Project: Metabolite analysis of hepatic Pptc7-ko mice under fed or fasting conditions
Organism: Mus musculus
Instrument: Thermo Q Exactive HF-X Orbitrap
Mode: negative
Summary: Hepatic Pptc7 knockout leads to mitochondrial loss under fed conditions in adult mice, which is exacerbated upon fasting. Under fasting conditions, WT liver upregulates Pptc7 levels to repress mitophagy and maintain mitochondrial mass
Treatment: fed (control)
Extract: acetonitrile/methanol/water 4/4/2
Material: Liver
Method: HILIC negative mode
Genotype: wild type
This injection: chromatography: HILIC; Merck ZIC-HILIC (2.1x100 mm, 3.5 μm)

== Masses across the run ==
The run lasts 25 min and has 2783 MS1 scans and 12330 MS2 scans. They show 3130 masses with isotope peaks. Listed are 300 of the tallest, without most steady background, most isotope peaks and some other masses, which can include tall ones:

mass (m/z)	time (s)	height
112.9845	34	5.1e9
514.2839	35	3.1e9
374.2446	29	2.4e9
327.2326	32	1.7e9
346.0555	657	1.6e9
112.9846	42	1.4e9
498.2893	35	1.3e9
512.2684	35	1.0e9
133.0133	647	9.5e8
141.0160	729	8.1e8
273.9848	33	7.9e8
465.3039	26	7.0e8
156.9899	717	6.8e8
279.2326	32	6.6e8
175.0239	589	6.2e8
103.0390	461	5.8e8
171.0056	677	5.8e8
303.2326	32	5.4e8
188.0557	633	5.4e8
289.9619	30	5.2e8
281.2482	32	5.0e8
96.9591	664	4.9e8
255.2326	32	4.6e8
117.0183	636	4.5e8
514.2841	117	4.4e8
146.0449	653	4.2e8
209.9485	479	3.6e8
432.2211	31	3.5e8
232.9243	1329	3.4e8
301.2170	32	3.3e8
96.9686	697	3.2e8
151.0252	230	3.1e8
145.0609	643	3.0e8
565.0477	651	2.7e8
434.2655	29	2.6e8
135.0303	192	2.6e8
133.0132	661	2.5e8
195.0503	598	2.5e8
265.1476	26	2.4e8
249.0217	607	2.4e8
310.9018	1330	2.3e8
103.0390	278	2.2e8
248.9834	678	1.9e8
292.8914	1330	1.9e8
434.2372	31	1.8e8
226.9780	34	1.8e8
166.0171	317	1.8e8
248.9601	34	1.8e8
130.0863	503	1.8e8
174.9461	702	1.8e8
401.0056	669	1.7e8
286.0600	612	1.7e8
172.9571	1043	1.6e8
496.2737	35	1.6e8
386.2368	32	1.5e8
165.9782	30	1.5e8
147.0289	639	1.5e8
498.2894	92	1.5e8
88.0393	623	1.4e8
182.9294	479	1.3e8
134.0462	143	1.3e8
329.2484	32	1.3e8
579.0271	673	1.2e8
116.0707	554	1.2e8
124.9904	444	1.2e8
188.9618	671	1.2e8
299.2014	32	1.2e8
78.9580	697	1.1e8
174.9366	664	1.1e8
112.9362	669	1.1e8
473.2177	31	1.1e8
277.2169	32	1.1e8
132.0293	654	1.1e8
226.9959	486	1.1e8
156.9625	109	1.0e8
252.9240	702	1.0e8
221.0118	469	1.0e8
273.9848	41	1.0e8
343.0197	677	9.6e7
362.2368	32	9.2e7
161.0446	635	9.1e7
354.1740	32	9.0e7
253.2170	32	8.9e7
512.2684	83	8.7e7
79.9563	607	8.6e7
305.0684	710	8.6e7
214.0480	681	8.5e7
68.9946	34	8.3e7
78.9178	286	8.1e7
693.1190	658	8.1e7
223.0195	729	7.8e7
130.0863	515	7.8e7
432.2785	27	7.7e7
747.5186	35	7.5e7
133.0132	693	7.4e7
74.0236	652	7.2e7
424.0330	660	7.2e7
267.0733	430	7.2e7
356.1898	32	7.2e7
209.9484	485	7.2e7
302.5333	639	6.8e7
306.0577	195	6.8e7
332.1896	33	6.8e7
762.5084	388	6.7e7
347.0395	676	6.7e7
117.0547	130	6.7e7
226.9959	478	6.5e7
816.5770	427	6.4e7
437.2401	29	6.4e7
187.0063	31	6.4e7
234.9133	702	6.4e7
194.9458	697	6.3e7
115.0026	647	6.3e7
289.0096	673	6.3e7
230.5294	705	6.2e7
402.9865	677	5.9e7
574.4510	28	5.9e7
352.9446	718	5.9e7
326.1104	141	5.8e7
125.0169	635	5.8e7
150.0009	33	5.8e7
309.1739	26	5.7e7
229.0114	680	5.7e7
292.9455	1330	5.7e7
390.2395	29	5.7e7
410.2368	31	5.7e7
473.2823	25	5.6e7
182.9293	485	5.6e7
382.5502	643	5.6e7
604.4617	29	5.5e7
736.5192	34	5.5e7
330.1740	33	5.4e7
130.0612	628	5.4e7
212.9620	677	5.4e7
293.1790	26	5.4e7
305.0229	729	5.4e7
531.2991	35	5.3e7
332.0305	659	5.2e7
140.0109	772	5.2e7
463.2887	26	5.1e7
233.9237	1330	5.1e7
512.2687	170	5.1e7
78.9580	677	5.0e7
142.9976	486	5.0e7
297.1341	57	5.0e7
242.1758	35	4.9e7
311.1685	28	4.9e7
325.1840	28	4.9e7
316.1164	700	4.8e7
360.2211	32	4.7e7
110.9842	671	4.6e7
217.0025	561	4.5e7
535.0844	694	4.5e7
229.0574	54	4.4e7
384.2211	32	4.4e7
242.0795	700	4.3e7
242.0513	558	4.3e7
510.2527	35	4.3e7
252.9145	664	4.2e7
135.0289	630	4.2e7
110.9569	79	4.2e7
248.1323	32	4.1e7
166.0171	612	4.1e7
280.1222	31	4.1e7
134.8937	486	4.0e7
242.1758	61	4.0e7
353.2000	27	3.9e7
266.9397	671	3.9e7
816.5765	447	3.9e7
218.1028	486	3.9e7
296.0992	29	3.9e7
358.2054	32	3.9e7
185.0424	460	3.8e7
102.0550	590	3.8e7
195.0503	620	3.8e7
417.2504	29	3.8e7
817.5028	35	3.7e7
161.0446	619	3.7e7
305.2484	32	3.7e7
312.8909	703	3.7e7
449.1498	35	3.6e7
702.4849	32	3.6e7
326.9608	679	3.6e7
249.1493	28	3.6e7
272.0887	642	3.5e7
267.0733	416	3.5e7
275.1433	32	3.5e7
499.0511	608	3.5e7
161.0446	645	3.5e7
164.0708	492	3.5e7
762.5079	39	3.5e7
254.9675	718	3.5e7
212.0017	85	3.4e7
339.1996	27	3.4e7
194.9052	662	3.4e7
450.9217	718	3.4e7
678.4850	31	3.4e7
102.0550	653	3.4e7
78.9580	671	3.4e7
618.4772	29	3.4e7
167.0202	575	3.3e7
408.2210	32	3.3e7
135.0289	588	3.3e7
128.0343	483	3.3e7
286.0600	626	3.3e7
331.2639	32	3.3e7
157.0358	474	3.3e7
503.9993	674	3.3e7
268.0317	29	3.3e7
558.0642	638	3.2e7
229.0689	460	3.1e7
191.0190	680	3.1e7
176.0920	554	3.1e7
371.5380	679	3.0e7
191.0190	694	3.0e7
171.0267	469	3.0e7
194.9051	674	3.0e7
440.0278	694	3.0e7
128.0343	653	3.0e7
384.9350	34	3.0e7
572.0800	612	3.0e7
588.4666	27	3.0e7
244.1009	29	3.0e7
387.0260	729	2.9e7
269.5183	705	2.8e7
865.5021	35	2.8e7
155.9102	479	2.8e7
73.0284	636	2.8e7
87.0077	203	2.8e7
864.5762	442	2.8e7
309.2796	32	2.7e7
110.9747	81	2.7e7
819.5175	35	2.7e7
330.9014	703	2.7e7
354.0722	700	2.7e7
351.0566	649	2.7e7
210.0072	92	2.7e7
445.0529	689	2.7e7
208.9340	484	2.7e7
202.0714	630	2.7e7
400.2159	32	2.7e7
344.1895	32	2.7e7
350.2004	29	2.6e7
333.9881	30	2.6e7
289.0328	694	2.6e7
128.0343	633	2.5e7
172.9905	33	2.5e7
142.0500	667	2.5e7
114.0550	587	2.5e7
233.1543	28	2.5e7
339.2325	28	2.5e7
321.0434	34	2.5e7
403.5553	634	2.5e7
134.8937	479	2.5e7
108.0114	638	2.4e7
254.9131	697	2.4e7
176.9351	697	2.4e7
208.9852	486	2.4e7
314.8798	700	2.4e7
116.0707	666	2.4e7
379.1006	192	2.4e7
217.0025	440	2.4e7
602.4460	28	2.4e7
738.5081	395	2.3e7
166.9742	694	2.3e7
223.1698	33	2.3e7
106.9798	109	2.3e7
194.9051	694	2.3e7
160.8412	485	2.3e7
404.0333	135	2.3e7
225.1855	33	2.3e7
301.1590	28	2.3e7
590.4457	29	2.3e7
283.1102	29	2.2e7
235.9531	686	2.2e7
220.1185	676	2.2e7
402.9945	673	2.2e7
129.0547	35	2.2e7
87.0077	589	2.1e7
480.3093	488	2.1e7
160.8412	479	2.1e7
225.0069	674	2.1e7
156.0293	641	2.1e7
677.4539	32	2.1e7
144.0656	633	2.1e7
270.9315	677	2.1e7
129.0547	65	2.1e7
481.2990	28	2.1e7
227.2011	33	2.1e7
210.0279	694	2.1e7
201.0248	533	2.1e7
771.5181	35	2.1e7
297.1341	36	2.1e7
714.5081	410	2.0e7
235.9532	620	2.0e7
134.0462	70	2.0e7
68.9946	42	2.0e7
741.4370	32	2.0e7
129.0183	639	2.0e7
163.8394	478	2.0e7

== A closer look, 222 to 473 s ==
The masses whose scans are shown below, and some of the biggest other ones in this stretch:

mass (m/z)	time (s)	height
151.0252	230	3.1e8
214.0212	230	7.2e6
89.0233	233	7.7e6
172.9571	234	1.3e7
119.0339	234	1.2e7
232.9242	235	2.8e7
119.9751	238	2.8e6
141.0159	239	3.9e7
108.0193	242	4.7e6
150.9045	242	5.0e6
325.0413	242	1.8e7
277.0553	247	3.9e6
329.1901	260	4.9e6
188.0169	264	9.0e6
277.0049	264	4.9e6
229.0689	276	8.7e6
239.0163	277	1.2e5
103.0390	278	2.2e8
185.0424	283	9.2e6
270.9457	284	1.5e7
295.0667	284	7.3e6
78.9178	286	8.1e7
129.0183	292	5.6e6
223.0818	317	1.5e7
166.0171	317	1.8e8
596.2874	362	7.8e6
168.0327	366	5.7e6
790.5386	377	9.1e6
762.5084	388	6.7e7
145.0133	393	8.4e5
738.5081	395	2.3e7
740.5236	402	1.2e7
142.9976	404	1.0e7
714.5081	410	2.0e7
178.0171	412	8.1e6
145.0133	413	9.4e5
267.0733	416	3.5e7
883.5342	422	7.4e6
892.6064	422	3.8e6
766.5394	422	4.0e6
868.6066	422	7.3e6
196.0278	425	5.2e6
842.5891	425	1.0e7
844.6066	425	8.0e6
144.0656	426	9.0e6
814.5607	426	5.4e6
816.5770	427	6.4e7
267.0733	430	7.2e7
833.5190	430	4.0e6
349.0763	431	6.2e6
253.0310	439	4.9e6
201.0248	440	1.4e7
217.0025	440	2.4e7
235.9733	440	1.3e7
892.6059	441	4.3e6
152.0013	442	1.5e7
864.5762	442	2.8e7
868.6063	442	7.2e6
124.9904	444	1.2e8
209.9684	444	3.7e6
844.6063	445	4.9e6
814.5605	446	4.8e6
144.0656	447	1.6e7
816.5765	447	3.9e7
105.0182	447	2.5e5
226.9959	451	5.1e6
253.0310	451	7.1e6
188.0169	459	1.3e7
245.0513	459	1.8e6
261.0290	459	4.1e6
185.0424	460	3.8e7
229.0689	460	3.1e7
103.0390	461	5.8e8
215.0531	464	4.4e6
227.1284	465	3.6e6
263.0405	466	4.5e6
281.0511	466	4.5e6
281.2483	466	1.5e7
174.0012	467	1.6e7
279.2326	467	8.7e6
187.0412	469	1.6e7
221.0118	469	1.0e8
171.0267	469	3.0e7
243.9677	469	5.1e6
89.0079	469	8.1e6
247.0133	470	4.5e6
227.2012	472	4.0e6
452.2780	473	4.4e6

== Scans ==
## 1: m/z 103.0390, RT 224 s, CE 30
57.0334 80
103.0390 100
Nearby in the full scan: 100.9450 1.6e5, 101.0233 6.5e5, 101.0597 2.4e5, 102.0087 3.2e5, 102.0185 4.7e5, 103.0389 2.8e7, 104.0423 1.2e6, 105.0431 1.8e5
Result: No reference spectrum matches. Formula: undetermined. Neutral losses: CH2O2 to 57.0334.

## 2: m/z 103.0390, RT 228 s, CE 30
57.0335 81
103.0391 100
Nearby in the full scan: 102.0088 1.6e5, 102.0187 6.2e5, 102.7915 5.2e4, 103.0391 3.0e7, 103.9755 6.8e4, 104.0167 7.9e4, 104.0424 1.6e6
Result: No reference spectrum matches. Formula: undetermined. Neutral losses: CH2O2 to 57.0335.

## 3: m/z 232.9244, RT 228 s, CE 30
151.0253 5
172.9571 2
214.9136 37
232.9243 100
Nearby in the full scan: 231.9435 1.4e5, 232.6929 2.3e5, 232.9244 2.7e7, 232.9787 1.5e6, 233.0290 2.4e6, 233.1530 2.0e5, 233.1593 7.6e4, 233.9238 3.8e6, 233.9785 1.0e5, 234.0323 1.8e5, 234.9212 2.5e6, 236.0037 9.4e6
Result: Reads as inorganic or metal-containing ion. Confidence 0.80.

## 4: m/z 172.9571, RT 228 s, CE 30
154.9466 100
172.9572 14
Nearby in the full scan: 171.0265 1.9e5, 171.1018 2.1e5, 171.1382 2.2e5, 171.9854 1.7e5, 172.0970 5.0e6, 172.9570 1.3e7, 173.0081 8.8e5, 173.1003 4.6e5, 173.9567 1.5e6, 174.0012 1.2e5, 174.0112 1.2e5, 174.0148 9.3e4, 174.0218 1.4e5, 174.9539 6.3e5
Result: Reads as inorganic or metal-containing ion. Confidence 0.80.

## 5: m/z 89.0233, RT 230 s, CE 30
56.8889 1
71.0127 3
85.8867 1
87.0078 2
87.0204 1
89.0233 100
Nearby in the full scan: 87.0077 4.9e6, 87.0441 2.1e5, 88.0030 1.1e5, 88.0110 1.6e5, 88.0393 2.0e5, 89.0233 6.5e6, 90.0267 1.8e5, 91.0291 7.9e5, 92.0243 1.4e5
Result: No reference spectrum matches. Formula: undetermined. Neutral losses: H2O to 71.0127.

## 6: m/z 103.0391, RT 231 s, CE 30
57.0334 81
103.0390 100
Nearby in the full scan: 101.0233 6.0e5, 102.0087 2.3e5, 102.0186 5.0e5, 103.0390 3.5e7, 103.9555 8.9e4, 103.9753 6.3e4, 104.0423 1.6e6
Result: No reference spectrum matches. Formula: undetermined. Neutral losses: CH2O2 to 57.0334.

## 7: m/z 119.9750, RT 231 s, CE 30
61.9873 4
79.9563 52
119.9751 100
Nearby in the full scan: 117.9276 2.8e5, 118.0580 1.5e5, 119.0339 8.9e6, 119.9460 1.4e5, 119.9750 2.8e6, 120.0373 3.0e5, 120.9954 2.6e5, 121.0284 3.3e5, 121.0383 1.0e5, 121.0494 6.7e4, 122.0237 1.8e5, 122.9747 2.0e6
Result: C2H2NO3S-; most likely C2H3NO3S as [M-H]-. No structure assigned. Confidence 0.84.
Candidates for C2H3NO3S [M-H]-, with the chance of each:
cyanomethanesulfonic acid, N#CCS(=O)(=O)O (0.11)
oxirene-2-sulfonamide, NS(=O)(=O)C1=CO1 (0.04)
none of these (0.85)

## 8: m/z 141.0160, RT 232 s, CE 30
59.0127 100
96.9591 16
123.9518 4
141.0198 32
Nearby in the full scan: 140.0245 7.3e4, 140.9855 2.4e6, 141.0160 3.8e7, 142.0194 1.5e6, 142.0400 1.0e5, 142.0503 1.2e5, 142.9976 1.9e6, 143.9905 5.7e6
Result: Tentative composition C4H6NaO4-. Another ion of the same compound would help confirm this. Confidence 0.54.
Annotated peaks:
59.0127 C2H3O2- (loss of C2H3NaO2)

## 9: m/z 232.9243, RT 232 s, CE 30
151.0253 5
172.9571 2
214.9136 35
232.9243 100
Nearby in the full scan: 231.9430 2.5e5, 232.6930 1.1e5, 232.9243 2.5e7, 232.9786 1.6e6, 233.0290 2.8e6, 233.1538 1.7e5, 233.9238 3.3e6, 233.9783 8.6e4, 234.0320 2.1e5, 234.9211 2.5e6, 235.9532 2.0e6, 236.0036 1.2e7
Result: Reads as inorganic or metal-containing ion. Confidence 0.80.

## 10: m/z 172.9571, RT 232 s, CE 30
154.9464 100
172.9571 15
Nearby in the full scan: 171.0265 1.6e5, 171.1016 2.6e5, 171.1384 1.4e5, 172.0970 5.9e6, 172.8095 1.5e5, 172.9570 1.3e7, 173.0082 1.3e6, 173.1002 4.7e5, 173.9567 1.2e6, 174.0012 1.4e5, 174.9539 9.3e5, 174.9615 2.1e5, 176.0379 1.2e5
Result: Reads as inorganic or metal-containing ion. Confidence 0.80.

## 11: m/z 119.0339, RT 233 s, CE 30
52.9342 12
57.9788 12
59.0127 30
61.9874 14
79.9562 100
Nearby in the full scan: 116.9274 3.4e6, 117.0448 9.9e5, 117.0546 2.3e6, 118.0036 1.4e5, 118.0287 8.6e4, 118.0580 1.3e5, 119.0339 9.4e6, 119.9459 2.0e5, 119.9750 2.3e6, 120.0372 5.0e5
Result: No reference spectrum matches. Formula: undetermined. Neutral losses: C2H4O2 to 59.0127.

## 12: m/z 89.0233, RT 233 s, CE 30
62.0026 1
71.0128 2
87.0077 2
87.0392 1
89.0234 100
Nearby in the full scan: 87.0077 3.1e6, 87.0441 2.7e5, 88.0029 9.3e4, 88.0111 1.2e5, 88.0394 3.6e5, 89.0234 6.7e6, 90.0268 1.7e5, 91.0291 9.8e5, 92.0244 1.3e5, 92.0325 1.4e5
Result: C3H5O3-; most likely C3H6O3 as [M-H]-. No structure assigned.

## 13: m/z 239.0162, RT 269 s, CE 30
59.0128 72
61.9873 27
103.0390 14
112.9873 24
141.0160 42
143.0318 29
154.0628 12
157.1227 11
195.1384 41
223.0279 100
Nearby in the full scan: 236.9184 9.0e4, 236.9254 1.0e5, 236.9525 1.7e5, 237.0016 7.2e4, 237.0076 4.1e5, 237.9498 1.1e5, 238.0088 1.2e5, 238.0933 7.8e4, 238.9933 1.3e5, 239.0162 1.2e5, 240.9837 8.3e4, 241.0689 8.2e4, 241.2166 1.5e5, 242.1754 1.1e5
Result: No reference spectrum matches. Formula: undetermined. The spectrum may be mixed.

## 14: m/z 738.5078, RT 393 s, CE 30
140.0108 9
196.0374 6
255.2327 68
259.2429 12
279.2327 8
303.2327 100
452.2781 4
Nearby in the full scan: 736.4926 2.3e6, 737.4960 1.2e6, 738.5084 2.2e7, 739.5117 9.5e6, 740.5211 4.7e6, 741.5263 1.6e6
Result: [M-H]- of PE 16:0_20:4, C41H74NO8P (rule-based lipid annotation). Chain lengths come from the fragments; sn-positions and double-bond positions are open.
Annotated peaks:
140.0108 C2H7NO4P-
196.0374 C5H11NO5P-

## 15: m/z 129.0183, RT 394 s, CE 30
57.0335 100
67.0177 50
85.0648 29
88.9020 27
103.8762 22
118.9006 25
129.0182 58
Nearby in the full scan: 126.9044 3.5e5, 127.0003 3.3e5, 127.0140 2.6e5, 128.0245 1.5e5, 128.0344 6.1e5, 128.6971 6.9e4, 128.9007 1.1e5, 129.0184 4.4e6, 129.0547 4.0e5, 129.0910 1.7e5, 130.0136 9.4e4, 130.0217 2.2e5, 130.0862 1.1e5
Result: Ion formula C5H5O4-; adduct and structure open. Confidence 0.92.
Annotated peaks:
57.0335 C3H5O- (loss of C2O3)
67.0177 C4H3O- (loss of CH2O3)
129.0182 C5H5O4- (precursor)

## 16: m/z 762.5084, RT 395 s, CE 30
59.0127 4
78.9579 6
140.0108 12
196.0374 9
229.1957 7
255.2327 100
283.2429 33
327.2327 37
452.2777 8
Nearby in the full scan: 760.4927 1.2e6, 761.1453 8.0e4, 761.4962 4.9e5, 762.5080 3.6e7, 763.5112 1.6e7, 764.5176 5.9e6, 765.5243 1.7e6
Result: PE 16:0_22:6, C43H74NO8P, [M-H]-; phosphatidylethanolamine by its class-specific fragments.
Annotated peaks:
59.0127 C2H3O2-
78.9579 O3P-
140.0108 C2H7NO4P-
196.0374 C5H11NO5P-
229.1957 C17H25-
452.2777 C28H38NO4-

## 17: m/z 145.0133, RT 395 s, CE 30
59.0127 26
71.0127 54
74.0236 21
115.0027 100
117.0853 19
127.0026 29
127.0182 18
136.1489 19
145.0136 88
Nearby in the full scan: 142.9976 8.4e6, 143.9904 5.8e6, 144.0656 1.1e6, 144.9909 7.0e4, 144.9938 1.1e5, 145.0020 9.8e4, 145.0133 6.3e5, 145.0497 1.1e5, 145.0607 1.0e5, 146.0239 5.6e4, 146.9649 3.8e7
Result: Ion formula C5H5O5-; adduct and structure open. Confidence 0.90.
Annotated peaks:
59.0127 C2H3O2- (loss of C3H2O3)
71.0127 C3H3O2- (loss of C2H2O3)
115.0027 C4H3O4- (loss of CH2O)
127.0026 C5H3O4- (loss of H2O)
145.0136 C5H5O5- (precursor)

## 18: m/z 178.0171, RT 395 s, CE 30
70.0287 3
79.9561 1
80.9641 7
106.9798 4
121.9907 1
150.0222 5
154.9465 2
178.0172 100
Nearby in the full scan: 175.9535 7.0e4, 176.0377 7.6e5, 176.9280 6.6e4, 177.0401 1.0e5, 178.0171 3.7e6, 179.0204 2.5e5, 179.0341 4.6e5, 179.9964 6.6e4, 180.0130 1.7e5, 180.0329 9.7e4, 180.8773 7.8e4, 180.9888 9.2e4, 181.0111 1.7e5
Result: C5H8NO4S-; most likely C5H9NO4S as [M-H]-. No structure assigned. Confidence 0.98. Class: Organic sulfonic acids and derivatives.
Candidates for C5H9NO4S [M-H]-, with the chance of each:
O=CC=CNCCS(=O)(=O)O (in silico) (0.16)
2-(prop-2-enoylamino)ethanesulfonic acid, C=CC(=O)NCCS(=O)(=O)O (0.06)
C=CN(C=O)CCS(=O)(=O)O (in silico) (0.04)
none of these (0.74)
Annotated peaks:
70.0287 C3H4NO-
80.9641 HO3S- (loss of C5H7NO)
106.9798 C2H3O3S- (loss of C3H5NO)
121.9907 C2H4NO3S- (loss of C3H4O)
150.0222 C4H8NO3S- (loss of CO)
178.0172 C5H8NO4S- (precursor)

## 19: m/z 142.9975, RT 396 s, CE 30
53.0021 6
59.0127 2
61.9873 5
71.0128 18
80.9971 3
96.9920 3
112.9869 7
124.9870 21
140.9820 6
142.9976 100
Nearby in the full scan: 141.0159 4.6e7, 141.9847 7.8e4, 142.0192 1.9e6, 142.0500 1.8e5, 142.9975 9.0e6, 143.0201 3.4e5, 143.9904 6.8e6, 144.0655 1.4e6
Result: Ion formula C5H3O5-; adduct and structure open. Confidence 1.00.
Annotated peaks:
53.0021 C3HO- (loss of C2H2O4)
59.0127 C2H3O2- (loss of C3O3)
71.0128 C3H3O2- (loss of C2O3)
80.9971 C4HO2- (loss of CH2O3)
96.9920 C4HO3- (loss of CH2O2)
112.9869 C4HO4- (loss of CH2O)
142.9976 C5H3O5- (precursor)

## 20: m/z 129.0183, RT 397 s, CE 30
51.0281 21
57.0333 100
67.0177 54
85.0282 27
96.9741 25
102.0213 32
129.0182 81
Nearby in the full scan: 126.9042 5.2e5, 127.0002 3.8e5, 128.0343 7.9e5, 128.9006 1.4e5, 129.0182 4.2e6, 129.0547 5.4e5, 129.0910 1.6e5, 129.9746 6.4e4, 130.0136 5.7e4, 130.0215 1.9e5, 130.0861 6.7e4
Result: Ion formula C5H5O4-; adduct and structure open. Confidence 1.00.
Annotated peaks:
57.0333 C3H5O- (loss of C2O3)
67.0177 C4H3O- (loss of CH2O3)
85.0282 C4H5O2- (loss of CO2)
129.0182 C5H5O4- (precursor)

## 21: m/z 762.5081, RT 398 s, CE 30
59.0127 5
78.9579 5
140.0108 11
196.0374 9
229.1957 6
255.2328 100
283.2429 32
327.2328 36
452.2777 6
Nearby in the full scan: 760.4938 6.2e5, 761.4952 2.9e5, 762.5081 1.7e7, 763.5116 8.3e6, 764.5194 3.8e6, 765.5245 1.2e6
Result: phosphatidylethanolamine; PE 16:0_22:6; C43H74NO8P; [M-H]-.
Annotated peaks:
59.0127 C2H3O2-
78.9579 O3P-
140.0108 C2H7NO4P-
196.0374 C5H11NO5P-
229.1957 C17H25-
452.2777 C28H38NO4-

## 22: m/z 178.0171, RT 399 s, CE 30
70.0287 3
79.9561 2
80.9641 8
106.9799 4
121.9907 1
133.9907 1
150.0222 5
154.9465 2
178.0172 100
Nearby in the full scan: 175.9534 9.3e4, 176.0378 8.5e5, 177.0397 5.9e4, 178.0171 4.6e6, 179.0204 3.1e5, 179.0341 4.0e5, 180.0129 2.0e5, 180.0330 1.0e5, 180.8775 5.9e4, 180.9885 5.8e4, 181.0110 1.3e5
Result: C5H8NO4S-; most likely C5H9NO4S as [M-H]-. No structure assigned. Confidence 0.98. Class: Organic sulfonic acids and derivatives.
Candidates for C5H9NO4S [M-H]-, with the chance of each:
O=CC=CNCCS(=O)(=O)O (in silico) (0.16)
2-(prop-2-enoylamino)ethanesulfonic acid, C=CC(=O)NCCS(=O)(=O)O (0.06)
C=CN(C=O)CCS(=O)(=O)O (in silico) (0.04)
none of these (0.74)
Annotated peaks:
70.0287 C3H4NO-
80.9641 HO3S- (loss of C5H7NO)
106.9799 C2H3O3S- (loss of C3H5NO)
121.9907 C2H4NO3S- (loss of C3H4O)
133.9907 C3H4NO3S- (loss of C2H4O)
150.0222 C4H8NO3S- (loss of CO)
178.0172 C5H8NO4S- (precursor)

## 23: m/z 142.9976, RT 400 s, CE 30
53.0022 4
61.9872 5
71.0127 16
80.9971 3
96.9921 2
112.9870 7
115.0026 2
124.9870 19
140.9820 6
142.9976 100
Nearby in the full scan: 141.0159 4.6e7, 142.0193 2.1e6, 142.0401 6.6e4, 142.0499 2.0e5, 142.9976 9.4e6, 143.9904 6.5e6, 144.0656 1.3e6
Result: Ion formula C5H3O5-; adduct and structure open. Confidence 1.00.
Annotated peaks:
53.0022 C3HO- (loss of C2H2O4)
71.0127 C3H3O2- (loss of C2O3)
80.9971 C4HO2- (loss of CH2O3)
96.9921 C4HO3- (loss of CH2O2)
112.9870 C4HO4- (loss of CH2O)
115.0026 C4H3O4- (loss of CO)
142.9976 C5H3O5- (precursor)

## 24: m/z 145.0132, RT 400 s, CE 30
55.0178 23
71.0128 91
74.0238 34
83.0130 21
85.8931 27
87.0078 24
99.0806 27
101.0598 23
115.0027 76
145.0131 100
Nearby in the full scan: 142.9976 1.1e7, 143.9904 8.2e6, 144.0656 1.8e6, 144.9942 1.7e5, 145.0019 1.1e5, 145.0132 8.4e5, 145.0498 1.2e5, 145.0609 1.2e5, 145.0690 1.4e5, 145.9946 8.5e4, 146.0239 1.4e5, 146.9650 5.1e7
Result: Ion formula C5H5O5-; adduct and structure open. Confidence 0.91.
Annotated peaks:
55.0178 C3H3O- (loss of C2H2O4)
71.0128 C3H3O2- (loss of C2H2O3)
83.0130 C4H3O2- (loss of CH2O3)
87.0078 C3H3O3- (loss of C2H2O2)
115.0027 C4H3O4- (loss of CH2O)
145.0131 C5H5O5- (precursor)

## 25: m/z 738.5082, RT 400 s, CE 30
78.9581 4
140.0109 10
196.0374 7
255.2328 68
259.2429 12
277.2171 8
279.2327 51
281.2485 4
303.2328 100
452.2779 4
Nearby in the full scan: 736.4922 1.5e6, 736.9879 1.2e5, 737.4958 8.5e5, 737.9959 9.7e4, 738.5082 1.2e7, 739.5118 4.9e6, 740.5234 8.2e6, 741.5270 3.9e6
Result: phosphatidylethanolamine; PE 36:4; C41H74NO8P; [M-H]-.
Annotated peaks:
78.9581 O3P-
140.0109 C2H7NO4P-
196.0374 C5H11NO5P-

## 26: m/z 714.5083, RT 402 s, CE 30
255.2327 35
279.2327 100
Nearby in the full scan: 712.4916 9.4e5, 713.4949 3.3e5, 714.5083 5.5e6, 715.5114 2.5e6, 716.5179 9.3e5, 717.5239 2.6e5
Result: Lipid: PE 16:0_18:2 (C39H74NO8P, [M-H]-).

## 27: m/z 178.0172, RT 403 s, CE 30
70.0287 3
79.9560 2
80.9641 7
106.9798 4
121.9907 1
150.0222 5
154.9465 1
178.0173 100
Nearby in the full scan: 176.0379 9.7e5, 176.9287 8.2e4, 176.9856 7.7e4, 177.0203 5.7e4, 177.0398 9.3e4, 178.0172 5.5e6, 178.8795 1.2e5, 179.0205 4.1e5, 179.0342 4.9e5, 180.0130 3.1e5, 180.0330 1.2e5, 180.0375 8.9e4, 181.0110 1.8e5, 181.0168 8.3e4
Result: C5H8NO4S-; most likely C5H9NO4S as [M-H]-. No structure assigned. Confidence 0.98. Class: Organic sulfonic acids and derivatives.
Candidates for C5H9NO4S [M-H]-, with the chance of each:
O=CC=CNCCS(=O)(=O)O (in silico) (0.16)
2-(prop-2-enoylamino)ethanesulfonic acid, C=CC(=O)NCCS(=O)(=O)O (0.06)
C=CN(C=O)CCS(=O)(=O)O (in silico) (0.04)
none of these (0.74)
Annotated peaks:
70.0287 C3H4NO-
80.9641 HO3S- (loss of C5H7NO)
106.9798 C2H3O3S- (loss of C3H5NO)
121.9907 C2H4NO3S- (loss of C3H4O)
150.0222 C4H8NO3S- (loss of CO)
178.0173 C5H8NO4S- (precursor)

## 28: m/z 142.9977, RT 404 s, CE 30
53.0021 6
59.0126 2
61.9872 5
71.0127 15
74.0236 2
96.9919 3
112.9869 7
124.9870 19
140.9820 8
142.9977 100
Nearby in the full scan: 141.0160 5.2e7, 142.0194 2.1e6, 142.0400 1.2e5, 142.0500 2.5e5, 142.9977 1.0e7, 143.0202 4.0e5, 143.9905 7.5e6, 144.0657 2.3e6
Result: Ion formula C5H3O5-; adduct and structure open. Confidence 1.00.
Annotated peaks:
53.0021 C3HO- (loss of C2H2O4)
59.0126 C2H3O2- (loss of C3O3)
71.0127 C3H3O2- (loss of C2O3)
96.9919 C4HO3- (loss of CH2O2)
112.9869 C4HO4- (loss of CH2O)
142.9977 C5H3O5- (precursor)

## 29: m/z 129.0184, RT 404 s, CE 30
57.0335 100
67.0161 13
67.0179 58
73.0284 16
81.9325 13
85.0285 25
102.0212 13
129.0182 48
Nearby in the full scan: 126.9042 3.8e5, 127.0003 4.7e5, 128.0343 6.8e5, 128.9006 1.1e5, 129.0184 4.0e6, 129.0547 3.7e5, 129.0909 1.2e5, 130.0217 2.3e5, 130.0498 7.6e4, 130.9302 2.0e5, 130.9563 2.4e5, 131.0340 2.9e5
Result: Ion formula C5H5O4-; adduct and structure open. Confidence 0.92.
Annotated peaks:
57.0335 C3H5O- (loss of C2O3)
67.0179 C4H3O- (loss of CH2O3)
73.0284 C3H5O2- (loss of C2O2)
85.0285 C4H5O2- (loss of CO2)
129.0182 C5H5O4- (precursor)

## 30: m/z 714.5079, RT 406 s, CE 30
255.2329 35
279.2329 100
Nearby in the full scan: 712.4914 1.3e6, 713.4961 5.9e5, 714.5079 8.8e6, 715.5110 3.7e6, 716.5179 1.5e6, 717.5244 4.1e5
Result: phosphatidylethanolamine; PE 16:0_18:2; C39H74NO8P; [M-H]-.

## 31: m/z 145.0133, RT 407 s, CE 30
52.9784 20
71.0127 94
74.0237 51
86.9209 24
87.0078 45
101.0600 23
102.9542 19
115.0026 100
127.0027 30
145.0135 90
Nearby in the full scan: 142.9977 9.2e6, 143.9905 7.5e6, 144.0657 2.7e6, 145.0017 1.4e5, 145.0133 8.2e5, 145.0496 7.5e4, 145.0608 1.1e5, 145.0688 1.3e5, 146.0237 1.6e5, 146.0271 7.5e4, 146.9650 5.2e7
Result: Ion formula C5H5O5-; adduct and structure open. Confidence 0.91.
Annotated peaks:
71.0127 C3H3O2- (loss of C2H2O3)
87.0078 C3H3O3- (loss of C2H2O2)
115.0026 C4H3O4- (loss of CH2O)
127.0027 C5H3O4- (loss of H2O)
145.0135 C5H5O5- (precursor)

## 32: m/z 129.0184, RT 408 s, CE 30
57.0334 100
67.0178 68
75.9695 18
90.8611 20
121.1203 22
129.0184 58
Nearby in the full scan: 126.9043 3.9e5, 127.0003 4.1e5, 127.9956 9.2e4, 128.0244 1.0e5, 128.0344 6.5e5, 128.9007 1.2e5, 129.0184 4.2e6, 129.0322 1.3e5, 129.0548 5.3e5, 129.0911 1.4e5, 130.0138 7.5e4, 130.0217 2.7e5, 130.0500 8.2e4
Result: Ion formula C5H5O4-; adduct and structure open. A better scan would help confirm this. Confidence 0.97.
Annotated peaks:
57.0334 C3H5O- (loss of C2O3)
67.0178 C4H3O- (loss of CH2O3)
129.0184 C5H5O4- (precursor)

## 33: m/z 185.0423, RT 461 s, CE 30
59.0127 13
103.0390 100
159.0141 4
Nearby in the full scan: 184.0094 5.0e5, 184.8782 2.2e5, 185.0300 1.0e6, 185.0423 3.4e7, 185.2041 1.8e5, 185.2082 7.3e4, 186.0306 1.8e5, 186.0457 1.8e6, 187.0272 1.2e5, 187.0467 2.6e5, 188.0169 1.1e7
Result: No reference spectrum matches. Formula: undetermined.

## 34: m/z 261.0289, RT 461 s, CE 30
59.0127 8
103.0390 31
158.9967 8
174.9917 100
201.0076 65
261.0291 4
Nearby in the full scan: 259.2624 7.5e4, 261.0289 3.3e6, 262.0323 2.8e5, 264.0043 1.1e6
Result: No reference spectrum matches. Formula: undetermined. Neutral losses: C2H4O2 to 201.0076.

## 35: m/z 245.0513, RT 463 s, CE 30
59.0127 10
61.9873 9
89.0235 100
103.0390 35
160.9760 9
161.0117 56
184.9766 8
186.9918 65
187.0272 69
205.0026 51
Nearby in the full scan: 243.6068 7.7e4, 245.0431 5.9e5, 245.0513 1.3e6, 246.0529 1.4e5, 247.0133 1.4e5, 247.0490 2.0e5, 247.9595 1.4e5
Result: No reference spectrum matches. Formula: undetermined.

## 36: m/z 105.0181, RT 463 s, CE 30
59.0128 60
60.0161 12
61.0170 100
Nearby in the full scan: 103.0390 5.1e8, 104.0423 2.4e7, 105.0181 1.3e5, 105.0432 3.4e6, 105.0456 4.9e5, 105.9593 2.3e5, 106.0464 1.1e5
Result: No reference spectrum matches. Formula: undetermined. Neutral losses: CH2O2 to 59.0128. The spectrum may be mixed.

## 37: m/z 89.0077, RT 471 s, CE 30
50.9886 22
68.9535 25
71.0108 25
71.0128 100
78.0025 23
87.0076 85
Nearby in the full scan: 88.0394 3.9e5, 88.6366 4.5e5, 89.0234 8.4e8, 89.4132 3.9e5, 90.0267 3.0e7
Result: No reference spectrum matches. Formula: undetermined. The spectrum may be mixed.

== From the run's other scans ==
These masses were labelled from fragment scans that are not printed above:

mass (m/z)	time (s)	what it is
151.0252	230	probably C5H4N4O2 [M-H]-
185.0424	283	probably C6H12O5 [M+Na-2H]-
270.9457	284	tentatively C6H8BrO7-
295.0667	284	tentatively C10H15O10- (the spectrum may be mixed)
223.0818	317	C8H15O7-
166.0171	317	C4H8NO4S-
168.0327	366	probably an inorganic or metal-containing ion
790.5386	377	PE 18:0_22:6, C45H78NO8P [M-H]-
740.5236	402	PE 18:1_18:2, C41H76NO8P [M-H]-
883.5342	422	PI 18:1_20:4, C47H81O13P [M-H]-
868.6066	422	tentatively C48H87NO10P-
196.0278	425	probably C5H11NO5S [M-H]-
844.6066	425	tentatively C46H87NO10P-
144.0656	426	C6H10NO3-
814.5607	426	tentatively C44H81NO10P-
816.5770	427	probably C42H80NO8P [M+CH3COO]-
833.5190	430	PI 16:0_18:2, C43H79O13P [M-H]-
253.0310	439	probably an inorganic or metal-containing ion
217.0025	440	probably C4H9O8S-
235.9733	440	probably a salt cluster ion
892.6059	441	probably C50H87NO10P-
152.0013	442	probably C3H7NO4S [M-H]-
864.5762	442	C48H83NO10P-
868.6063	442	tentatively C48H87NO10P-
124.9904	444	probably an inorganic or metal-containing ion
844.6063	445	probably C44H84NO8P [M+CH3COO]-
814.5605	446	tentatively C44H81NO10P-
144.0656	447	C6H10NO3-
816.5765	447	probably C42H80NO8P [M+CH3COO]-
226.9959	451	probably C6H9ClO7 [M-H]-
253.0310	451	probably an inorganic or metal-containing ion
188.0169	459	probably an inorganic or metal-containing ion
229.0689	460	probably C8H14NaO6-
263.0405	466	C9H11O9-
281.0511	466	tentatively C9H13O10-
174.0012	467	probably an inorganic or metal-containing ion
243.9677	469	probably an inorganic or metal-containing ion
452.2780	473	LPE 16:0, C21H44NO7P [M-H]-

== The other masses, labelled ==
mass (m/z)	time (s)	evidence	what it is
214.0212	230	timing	probably [M+NO3]- of the molecule that gives 151.0252 (C5H4N4O2)
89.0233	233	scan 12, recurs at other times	probably C3H6O3 [M-H]- (perhaps background, or a peak's tail)
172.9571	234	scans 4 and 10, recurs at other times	probably an inorganic or metal-containing ion (perhaps background, or a peak's tail)
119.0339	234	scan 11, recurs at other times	unassigned (perhaps background, or a peak's tail)
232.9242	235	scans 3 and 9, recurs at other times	probably an inorganic or metal-containing ion (perhaps background, or a peak's tail)
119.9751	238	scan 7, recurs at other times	probably C2H3NO3S [M-H]- (perhaps background, or a peak's tail)
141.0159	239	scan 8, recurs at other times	tentatively C4H6NaO4- (perhaps background, or a peak's tail)
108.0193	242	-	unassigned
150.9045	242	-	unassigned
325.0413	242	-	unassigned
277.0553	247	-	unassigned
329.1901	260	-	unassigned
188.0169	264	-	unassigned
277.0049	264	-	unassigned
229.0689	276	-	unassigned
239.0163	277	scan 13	unassigned
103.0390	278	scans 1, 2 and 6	unassigned
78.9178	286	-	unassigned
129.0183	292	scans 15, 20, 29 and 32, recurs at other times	C5H5O4- (perhaps background, or a peak's tail)
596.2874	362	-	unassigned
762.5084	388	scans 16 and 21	PE 16:0_22:6, C43H74NO8P [M-H]-
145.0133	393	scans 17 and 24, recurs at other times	C5H5O5- (perhaps background, or a peak's tail)
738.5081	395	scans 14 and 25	PE 16:0_20:4, C41H74NO8P [M-H]-
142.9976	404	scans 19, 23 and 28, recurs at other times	C5H3O5- (perhaps background, or a peak's tail)
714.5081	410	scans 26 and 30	PE 16:0_18:2, C39H74NO8P [M-H]-
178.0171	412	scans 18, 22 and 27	probably C5H9NO4S [M-H]-
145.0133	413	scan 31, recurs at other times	C5H5O5- (perhaps background, or a peak's tail)
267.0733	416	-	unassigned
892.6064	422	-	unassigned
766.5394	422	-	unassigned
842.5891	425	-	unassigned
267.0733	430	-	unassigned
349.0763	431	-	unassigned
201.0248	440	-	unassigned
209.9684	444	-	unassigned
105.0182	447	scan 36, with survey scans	probably an isotope peak of 102.0186
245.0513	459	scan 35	unassigned
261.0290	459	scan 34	unassigned
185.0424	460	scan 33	unassigned
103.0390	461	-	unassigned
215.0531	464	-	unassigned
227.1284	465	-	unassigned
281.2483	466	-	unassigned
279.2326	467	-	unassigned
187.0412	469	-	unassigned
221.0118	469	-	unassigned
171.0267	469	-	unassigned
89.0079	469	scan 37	unassigned
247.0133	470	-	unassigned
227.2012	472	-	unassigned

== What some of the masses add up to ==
- At 230 s, 2 masses probably come from one molecule, C5H4N4O2: 151.0252 [M-H]- and 214.0212 [M+NO3]-.